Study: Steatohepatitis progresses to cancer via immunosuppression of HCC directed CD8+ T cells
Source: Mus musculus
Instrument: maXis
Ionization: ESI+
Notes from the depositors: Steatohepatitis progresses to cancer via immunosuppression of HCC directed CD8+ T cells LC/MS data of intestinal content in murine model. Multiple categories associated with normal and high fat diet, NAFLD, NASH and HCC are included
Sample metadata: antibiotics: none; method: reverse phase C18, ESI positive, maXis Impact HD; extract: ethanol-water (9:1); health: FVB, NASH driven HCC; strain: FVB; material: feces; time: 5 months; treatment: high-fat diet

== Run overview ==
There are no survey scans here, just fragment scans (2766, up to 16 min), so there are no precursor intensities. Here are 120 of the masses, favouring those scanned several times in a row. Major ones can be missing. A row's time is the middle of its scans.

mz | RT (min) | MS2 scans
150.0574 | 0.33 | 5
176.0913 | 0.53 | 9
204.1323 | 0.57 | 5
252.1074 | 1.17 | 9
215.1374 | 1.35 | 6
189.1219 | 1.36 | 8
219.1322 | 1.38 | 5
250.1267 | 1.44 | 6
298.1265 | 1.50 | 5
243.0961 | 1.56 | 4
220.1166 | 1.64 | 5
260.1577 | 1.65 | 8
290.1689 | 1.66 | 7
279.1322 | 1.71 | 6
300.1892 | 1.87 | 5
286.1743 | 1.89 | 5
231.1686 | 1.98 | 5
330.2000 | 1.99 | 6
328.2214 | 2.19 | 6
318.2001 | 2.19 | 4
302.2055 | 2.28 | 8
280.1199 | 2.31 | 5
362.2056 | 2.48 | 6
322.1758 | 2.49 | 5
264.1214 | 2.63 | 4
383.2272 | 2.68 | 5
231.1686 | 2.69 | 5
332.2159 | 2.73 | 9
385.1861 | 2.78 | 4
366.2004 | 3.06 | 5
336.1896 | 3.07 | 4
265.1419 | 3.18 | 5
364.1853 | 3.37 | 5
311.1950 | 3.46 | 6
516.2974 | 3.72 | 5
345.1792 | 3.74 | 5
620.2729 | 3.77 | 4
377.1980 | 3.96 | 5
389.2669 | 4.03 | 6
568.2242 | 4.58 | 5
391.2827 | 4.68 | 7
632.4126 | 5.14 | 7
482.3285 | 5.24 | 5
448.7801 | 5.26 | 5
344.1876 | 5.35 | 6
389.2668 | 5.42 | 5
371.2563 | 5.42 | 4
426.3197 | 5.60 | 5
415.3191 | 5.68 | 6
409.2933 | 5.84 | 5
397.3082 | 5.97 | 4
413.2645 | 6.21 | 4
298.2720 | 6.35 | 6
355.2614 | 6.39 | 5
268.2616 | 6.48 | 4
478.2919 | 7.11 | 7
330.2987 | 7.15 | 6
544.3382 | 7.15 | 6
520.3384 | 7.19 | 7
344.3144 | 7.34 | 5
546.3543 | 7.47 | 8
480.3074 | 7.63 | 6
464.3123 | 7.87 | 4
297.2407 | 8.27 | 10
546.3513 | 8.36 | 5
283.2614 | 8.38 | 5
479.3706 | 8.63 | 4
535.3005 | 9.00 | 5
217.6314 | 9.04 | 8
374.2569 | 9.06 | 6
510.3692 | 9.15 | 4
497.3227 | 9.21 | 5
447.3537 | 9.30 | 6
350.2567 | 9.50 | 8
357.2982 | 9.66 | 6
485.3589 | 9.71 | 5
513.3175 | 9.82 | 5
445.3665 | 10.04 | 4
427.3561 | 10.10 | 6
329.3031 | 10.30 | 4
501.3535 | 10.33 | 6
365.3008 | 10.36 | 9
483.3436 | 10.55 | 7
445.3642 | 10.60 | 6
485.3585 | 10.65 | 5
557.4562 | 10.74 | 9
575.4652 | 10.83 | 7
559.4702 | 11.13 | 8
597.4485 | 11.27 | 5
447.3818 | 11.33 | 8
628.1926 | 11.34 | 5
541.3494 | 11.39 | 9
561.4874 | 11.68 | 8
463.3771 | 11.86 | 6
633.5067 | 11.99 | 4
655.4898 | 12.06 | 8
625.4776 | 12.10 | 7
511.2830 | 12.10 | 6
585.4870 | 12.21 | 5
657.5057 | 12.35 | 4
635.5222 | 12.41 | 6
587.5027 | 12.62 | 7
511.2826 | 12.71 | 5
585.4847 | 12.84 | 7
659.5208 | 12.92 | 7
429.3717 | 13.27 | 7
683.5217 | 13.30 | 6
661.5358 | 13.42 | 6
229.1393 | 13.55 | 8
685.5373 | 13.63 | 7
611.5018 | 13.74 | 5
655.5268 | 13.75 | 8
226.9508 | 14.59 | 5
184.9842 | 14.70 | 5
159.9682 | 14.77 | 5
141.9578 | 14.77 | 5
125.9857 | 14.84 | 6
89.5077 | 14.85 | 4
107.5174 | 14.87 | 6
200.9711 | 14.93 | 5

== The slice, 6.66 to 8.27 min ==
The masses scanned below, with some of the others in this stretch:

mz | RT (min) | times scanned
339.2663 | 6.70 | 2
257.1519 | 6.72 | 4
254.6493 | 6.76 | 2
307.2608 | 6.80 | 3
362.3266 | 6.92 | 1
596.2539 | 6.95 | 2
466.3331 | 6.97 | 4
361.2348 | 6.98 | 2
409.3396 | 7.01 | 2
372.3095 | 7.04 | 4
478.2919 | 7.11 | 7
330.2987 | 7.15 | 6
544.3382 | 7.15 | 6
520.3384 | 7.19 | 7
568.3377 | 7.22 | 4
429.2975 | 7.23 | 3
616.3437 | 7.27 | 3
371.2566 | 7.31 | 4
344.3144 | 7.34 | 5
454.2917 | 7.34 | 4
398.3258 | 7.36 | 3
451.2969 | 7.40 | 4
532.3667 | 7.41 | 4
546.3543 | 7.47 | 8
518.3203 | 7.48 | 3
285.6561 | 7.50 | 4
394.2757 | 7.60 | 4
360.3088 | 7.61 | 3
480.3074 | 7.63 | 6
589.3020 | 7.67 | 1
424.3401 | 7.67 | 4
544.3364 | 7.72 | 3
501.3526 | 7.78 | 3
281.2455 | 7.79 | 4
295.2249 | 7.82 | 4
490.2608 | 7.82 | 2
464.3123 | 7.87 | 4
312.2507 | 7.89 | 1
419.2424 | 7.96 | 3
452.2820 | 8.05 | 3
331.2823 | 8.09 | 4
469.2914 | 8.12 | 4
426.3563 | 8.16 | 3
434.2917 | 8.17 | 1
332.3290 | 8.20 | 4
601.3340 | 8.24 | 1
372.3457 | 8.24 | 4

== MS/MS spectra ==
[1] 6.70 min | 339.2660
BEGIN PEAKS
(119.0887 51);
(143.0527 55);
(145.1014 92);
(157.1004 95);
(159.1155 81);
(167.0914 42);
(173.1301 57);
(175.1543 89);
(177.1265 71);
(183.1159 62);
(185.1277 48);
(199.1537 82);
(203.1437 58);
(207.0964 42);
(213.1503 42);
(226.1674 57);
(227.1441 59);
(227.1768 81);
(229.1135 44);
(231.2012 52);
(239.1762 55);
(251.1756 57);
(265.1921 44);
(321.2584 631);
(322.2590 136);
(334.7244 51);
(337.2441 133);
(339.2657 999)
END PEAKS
Ion formula probably C24H35O+.
Peak formulas, by exact mass: m/z 339.2657 precursor; m/z 321.2584 C24H33+ loss of H2O; m/z 265.1921 C20H25+ loss of C4H10O; m/z 239.1762 C18H23+; m/z 227.1768 C17H23+; m/z 203.1437 C14H19O+; m/z 183.1159 C14H15+; m/z 177.1265 C12H17O+; m/z 173.1301 C13H17+; m/z 159.1155 C12H15+; m/z 157.1004 C12H13+; m/z 145.1014 C11H13+

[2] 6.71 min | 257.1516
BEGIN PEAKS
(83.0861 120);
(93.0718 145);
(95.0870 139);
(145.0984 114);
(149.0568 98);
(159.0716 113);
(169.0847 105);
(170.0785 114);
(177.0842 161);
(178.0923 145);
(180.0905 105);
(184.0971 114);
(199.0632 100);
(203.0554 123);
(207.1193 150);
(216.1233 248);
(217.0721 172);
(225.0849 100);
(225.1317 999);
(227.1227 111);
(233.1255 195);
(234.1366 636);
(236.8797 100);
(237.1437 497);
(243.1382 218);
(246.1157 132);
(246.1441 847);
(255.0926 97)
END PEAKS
Mass differences fit HF to 237.1437. Small ions: 83.0861 C6H11+.

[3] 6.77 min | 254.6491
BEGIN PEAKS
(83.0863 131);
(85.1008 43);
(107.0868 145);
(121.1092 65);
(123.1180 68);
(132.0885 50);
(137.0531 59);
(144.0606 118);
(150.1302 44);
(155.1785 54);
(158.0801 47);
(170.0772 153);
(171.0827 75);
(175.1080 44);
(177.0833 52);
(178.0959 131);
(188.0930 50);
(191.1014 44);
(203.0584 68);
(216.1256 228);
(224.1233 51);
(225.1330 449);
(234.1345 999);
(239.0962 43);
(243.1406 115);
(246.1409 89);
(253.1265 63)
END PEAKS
Unknown.

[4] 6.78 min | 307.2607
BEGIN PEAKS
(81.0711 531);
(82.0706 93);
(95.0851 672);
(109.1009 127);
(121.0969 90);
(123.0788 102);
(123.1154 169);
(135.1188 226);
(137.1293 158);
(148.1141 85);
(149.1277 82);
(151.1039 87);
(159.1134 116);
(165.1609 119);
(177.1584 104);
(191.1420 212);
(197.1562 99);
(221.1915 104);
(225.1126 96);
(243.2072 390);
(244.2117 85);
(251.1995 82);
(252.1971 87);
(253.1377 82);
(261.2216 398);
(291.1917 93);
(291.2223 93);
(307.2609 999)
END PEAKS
Probably FA 18:3 ethyl ester, C20H34O2, as [M+H]+.

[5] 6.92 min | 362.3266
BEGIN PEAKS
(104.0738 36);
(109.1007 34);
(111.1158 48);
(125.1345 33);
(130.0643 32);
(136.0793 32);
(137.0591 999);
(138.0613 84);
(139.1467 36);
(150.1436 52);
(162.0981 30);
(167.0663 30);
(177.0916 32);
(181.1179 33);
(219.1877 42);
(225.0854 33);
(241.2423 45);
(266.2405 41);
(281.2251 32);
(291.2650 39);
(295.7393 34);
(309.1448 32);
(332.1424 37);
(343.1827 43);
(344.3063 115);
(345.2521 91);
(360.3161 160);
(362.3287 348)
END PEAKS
Ion formula probably C20H44NO4+. A better scan would help confirm this.

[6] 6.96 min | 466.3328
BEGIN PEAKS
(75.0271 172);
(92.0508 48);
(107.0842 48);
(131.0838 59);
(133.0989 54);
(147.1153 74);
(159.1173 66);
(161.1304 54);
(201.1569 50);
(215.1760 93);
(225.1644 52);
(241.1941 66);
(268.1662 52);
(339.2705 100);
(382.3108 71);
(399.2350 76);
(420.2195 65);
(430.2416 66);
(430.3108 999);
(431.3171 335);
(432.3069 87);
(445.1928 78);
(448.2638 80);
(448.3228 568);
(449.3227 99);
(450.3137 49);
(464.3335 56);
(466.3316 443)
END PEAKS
[M+H]+ of C27H47NO3S; a weak lead is CSCCNC(=O)CCC(C)C1CCC2C3CCC4CC(O)CCC4(C)C3CC(O)C12C or something close to it. Likely class: Steroids and steroid derivatives.
Candidates for C27H47NO3S [M+H]+, with the chance of each: CSCCNC(=O)CCC(C)C1CCC2C3CCC4CC(O)CCC4(C)C3CC(O)C12C (0.41); CSCCNC(=O)CCC(C)C1CCC2C3C(O)CC4CC(O)CCC4(C)C3CCC12C (0.21); not listed (0.38)
Peak formulas, by exact mass: m/z 466.3316 precursor; m/z 448.3228 C27H46NO2S+ loss of H2O; m/z 430.3108 C27H44NOS+ loss of 2 H2O; m/z 339.2705 C21H39OS+; m/z 241.1941 C18H25+; m/z 161.1304 C12H17+; m/z 159.1173 C12H15+; m/z 147.1153 C11H15+; m/z 131.0838 C10H11+; m/z 107.0842 C8H11+; m/z 75.0271 C3H7S+

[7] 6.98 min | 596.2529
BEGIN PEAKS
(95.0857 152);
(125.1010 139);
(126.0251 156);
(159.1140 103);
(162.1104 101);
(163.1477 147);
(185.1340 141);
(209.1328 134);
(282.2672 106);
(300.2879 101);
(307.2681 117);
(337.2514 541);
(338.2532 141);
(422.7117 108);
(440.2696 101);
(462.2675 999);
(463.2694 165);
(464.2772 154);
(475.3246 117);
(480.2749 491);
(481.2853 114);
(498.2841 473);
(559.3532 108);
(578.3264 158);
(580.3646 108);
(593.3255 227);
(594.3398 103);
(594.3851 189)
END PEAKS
Ion formula probably C26H46NO10S2+.
Candidates for C26H45NO10S2 [M+H]+, with the chance of each: 3-Sulfocholyltaurine, CC(CCC(=O)NCCS(=O)(=O)O)C1CCC2C3C(O)CC4CC(OS(=O)(=O)O)CCC4(C)C3CC(O)C12C (0.14); CC(CCC(=O)NCCS(=O)(=O)O)C1CCC2C3C(OS(=O)(=O)O)CC4CC(O)CCC4(C)C3CC(O)C12C (0.08); CC(CCC(=O)NCCS(=O)(=O)O)C1CCC2C3C(OS(=O)(=O)O)C(O)C4CC(O)CCC4(C)C3CCC12C (0.05); not listed (0.73)
Peak formulas, by exact mass: m/z 498.2841 C26H44NO6S+ loss of H2O4S; m/z 440.2696 C20H42NO7S+; m/z 300.2879 C18H38NO2+; m/z 185.1340 C11H21S+; m/z 163.1477 C12H19+; m/z 162.1104 C7H16NO3+; m/z 95.0857 C7H11+

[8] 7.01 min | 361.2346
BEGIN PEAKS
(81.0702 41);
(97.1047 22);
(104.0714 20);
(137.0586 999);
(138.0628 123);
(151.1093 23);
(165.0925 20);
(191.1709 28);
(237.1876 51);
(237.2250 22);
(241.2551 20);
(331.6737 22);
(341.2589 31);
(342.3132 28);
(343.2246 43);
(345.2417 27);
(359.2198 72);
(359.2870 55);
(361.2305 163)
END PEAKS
Ion formula probably C22H33O4+.
Peak formulas, by exact mass: m/z 343.2246 C22H31O3+ loss of H2O; m/z 137.0586 C8H9O2+; m/z 81.0702 C6H9+

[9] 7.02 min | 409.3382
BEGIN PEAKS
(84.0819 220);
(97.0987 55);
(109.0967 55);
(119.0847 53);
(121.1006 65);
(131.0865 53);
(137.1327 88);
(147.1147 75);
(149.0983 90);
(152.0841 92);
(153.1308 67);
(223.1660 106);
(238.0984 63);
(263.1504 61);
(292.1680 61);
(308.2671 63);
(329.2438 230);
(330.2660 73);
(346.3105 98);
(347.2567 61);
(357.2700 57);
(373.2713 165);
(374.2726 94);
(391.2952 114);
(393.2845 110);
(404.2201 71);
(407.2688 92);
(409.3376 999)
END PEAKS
Ion formula probably C24H45N2O3+. A better scan would help confirm this.

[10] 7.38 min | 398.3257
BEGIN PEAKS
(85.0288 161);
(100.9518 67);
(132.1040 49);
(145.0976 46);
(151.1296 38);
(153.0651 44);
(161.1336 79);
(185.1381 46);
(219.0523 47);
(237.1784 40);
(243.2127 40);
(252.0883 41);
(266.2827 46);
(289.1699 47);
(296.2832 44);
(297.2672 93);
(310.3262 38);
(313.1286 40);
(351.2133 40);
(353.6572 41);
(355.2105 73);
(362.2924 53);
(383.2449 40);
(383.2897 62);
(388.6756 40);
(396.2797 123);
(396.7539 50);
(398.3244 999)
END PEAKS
Ion formula C23H44NO4+; adduct and structure open. A better scan would help confirm this.

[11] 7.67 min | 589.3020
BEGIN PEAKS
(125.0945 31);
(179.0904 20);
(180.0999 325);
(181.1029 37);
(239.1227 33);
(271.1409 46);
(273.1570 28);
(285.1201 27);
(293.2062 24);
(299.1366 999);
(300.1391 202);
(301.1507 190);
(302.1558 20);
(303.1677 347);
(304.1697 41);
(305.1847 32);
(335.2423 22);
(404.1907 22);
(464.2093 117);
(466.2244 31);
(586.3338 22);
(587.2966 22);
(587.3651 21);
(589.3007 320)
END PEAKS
[M+H]+ of C33H40N4O6; a weak lead is C=CC1=C(C)C(Cc2[nH]c(Cc3[nH]c(C=C4NC(=O)C(C)=C4CC)c(C)c3CCC(=O)O)c(CCC(=O)O)c2C)NC1=O or something close to it. Likely class: Tetrapyrroles and derivatives.
Peak formulas, by exact mass: m/z 589.3007 precursor; m/z 299.1366 C17H19N2O3+; m/z 180.0999 C10H14NO2+

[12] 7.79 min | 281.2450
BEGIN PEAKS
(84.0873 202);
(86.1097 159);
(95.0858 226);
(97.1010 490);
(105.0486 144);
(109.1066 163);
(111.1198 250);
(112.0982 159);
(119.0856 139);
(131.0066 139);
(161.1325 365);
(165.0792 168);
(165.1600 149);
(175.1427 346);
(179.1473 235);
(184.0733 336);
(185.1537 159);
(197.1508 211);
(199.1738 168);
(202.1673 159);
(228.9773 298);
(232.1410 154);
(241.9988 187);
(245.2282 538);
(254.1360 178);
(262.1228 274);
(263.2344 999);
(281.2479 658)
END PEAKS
Mass differences fit H2O to 263.2344. Small ions: 97.1010 C7H13+, 95.0858 C7H11+.

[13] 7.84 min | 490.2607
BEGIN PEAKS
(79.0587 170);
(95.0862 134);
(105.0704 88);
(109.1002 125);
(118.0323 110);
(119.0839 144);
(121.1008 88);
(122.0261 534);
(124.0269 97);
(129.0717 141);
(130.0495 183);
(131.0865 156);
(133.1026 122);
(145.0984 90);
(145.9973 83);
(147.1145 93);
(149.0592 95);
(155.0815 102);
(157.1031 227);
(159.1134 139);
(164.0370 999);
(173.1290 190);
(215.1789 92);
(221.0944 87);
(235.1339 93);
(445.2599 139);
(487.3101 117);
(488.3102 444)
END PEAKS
Small ions: 130.0495 C5H8NO3+, 121.1008 C9H13+, 95.0862 C7H11+.

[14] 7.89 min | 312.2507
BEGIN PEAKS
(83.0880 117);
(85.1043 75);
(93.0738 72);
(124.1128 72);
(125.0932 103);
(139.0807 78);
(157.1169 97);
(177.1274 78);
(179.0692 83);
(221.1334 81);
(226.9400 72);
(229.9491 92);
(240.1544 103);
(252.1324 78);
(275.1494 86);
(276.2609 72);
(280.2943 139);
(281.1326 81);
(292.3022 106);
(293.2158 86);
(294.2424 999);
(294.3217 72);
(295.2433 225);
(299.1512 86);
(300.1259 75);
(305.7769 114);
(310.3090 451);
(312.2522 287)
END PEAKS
Ion formula probably C18H34NO3+. A better scan would help confirm this.

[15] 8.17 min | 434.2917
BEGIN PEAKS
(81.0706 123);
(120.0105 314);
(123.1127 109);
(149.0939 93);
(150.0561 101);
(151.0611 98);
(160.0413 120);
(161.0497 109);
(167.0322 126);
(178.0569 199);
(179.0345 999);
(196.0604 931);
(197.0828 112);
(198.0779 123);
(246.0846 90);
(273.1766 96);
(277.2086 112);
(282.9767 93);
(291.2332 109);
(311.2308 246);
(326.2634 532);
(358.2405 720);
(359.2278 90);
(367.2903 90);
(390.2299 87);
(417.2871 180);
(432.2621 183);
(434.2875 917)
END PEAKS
Ion formula probably C22H44NO5S+.

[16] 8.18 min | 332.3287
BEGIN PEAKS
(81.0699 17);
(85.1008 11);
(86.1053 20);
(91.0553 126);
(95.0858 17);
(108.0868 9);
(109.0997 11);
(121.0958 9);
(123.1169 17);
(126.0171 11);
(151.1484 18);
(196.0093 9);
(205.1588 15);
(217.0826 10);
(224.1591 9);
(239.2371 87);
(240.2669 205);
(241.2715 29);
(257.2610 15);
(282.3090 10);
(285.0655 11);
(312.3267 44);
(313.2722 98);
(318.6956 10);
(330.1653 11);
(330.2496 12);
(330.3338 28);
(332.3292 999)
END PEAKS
[M]+ of C23H42N; a weak lead is Benzyl-dimethyl-tetradecylammonium, CCCCCCCCCCCCCC[N+](C)(C)Cc1ccccc1 or something close to it. Likely class: Benzene and substituted derivatives.
Peak formulas, by exact mass: m/z 332.3292 precursor; m/z 240.2669 C16H34N+ loss of C7H8; m/z 151.1484 C11H19+; m/z 123.1169 C9H15+; m/z 109.0997 C8H13+; m/z 95.0858 C7H11+; m/z 91.0553 C7H7+; m/z 85.1008 C6H13+; m/z 81.0699 C6H9+

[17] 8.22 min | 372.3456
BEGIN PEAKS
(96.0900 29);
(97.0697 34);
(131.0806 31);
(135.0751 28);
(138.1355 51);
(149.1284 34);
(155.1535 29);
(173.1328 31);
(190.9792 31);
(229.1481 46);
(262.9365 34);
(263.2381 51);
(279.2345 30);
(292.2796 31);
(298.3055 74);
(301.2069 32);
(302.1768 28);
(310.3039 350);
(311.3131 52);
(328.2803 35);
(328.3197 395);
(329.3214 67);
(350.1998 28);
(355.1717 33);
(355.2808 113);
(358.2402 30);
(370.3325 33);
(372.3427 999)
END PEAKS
Ion formula probably C22H46NO3+.

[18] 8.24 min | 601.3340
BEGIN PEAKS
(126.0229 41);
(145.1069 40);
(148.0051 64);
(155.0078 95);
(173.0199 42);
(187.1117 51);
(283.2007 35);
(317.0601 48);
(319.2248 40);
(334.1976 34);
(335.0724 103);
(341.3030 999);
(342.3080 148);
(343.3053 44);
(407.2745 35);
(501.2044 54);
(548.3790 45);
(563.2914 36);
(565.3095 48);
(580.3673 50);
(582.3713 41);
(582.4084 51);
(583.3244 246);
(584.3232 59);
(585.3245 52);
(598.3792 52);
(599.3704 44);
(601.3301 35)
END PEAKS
Probably LPI 18:0, C27H53O12P, as [M+H]+.
Peak formulas, by exact mass: m/z 601.3301 precursor; m/z 583.3244 C27H52O11P+ loss of H2O; m/z 565.3095 C27H50O10P+ loss of 2 H2O; m/z 501.2044 C20H38O12P+; m/z 341.3030 C21H41O3+; m/z 335.0724 C9H20O11P+; m/z 187.1117 C13H15O+; m/z 173.0199 C3H10O6P+

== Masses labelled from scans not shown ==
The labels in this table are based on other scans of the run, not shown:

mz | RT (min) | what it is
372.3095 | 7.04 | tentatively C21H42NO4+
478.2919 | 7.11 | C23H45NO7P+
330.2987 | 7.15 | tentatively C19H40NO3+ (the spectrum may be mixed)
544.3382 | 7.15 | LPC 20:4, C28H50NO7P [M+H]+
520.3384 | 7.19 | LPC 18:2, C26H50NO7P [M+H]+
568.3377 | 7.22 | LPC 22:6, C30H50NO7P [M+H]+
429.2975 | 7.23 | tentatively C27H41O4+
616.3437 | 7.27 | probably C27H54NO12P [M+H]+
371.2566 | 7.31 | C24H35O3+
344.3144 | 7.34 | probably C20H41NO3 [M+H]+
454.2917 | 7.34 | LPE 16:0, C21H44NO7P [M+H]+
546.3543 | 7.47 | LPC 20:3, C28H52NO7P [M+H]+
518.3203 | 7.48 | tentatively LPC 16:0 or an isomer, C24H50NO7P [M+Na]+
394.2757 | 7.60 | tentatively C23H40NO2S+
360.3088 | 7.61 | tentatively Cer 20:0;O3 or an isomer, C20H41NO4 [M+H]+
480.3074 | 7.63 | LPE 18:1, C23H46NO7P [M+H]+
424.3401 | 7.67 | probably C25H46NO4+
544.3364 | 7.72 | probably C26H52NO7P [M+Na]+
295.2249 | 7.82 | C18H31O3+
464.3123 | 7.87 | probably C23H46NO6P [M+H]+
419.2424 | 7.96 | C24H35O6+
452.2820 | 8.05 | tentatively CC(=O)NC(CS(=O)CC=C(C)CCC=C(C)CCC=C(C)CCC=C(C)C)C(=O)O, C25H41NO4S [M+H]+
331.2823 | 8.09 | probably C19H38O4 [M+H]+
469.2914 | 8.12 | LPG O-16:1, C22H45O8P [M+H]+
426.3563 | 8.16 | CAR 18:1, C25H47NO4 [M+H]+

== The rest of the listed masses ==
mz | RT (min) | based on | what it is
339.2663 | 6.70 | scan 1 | tentatively C24H35O+
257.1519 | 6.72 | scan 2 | unknown
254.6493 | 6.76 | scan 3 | unknown
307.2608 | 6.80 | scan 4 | likely FA 18:3 ethyl ester, C20H34O2 [M+H]+
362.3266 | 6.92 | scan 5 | tentatively C20H44NO4+
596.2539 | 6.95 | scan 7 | tentatively C26H46NO10S2+
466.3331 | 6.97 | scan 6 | tentatively CSCCNC(=O)CCC(C)C1CCC2C3CCC4CC(O)CCC4(C)C3CC(O)C12C or an isomer, C27H47NO3S [M+H]+
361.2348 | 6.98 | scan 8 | tentatively C22H33O4+
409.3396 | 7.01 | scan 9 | tentatively C24H45N2O3+
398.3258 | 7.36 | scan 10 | probably C23H44NO4+
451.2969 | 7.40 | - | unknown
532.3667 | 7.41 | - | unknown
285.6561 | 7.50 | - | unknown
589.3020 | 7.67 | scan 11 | tentatively C=CC1=C(C)C(Cc2[nH]c(Cc3[nH]c(C=C4NC(=O)C(C)=C4CC)c(C)c3CCC(=O)O)c(CCC(=O)O)c2C)NC1=O or an isomer, C33H40N4O6 [M+H]+
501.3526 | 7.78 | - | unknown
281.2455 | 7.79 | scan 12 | unknown
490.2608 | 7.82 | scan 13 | unknown
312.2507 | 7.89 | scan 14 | tentatively C18H34NO3+
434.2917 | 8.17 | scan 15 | tentatively C22H44NO5S+
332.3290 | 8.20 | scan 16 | tentatively Benzyl-dimethyl-tetradecylammonium or an isomer, C23H42N [M]+, usually a lab contaminant
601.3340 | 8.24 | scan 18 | likely LPI 18:0, C27H53O12P [M+H]+
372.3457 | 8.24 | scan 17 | tentatively C22H46NO3+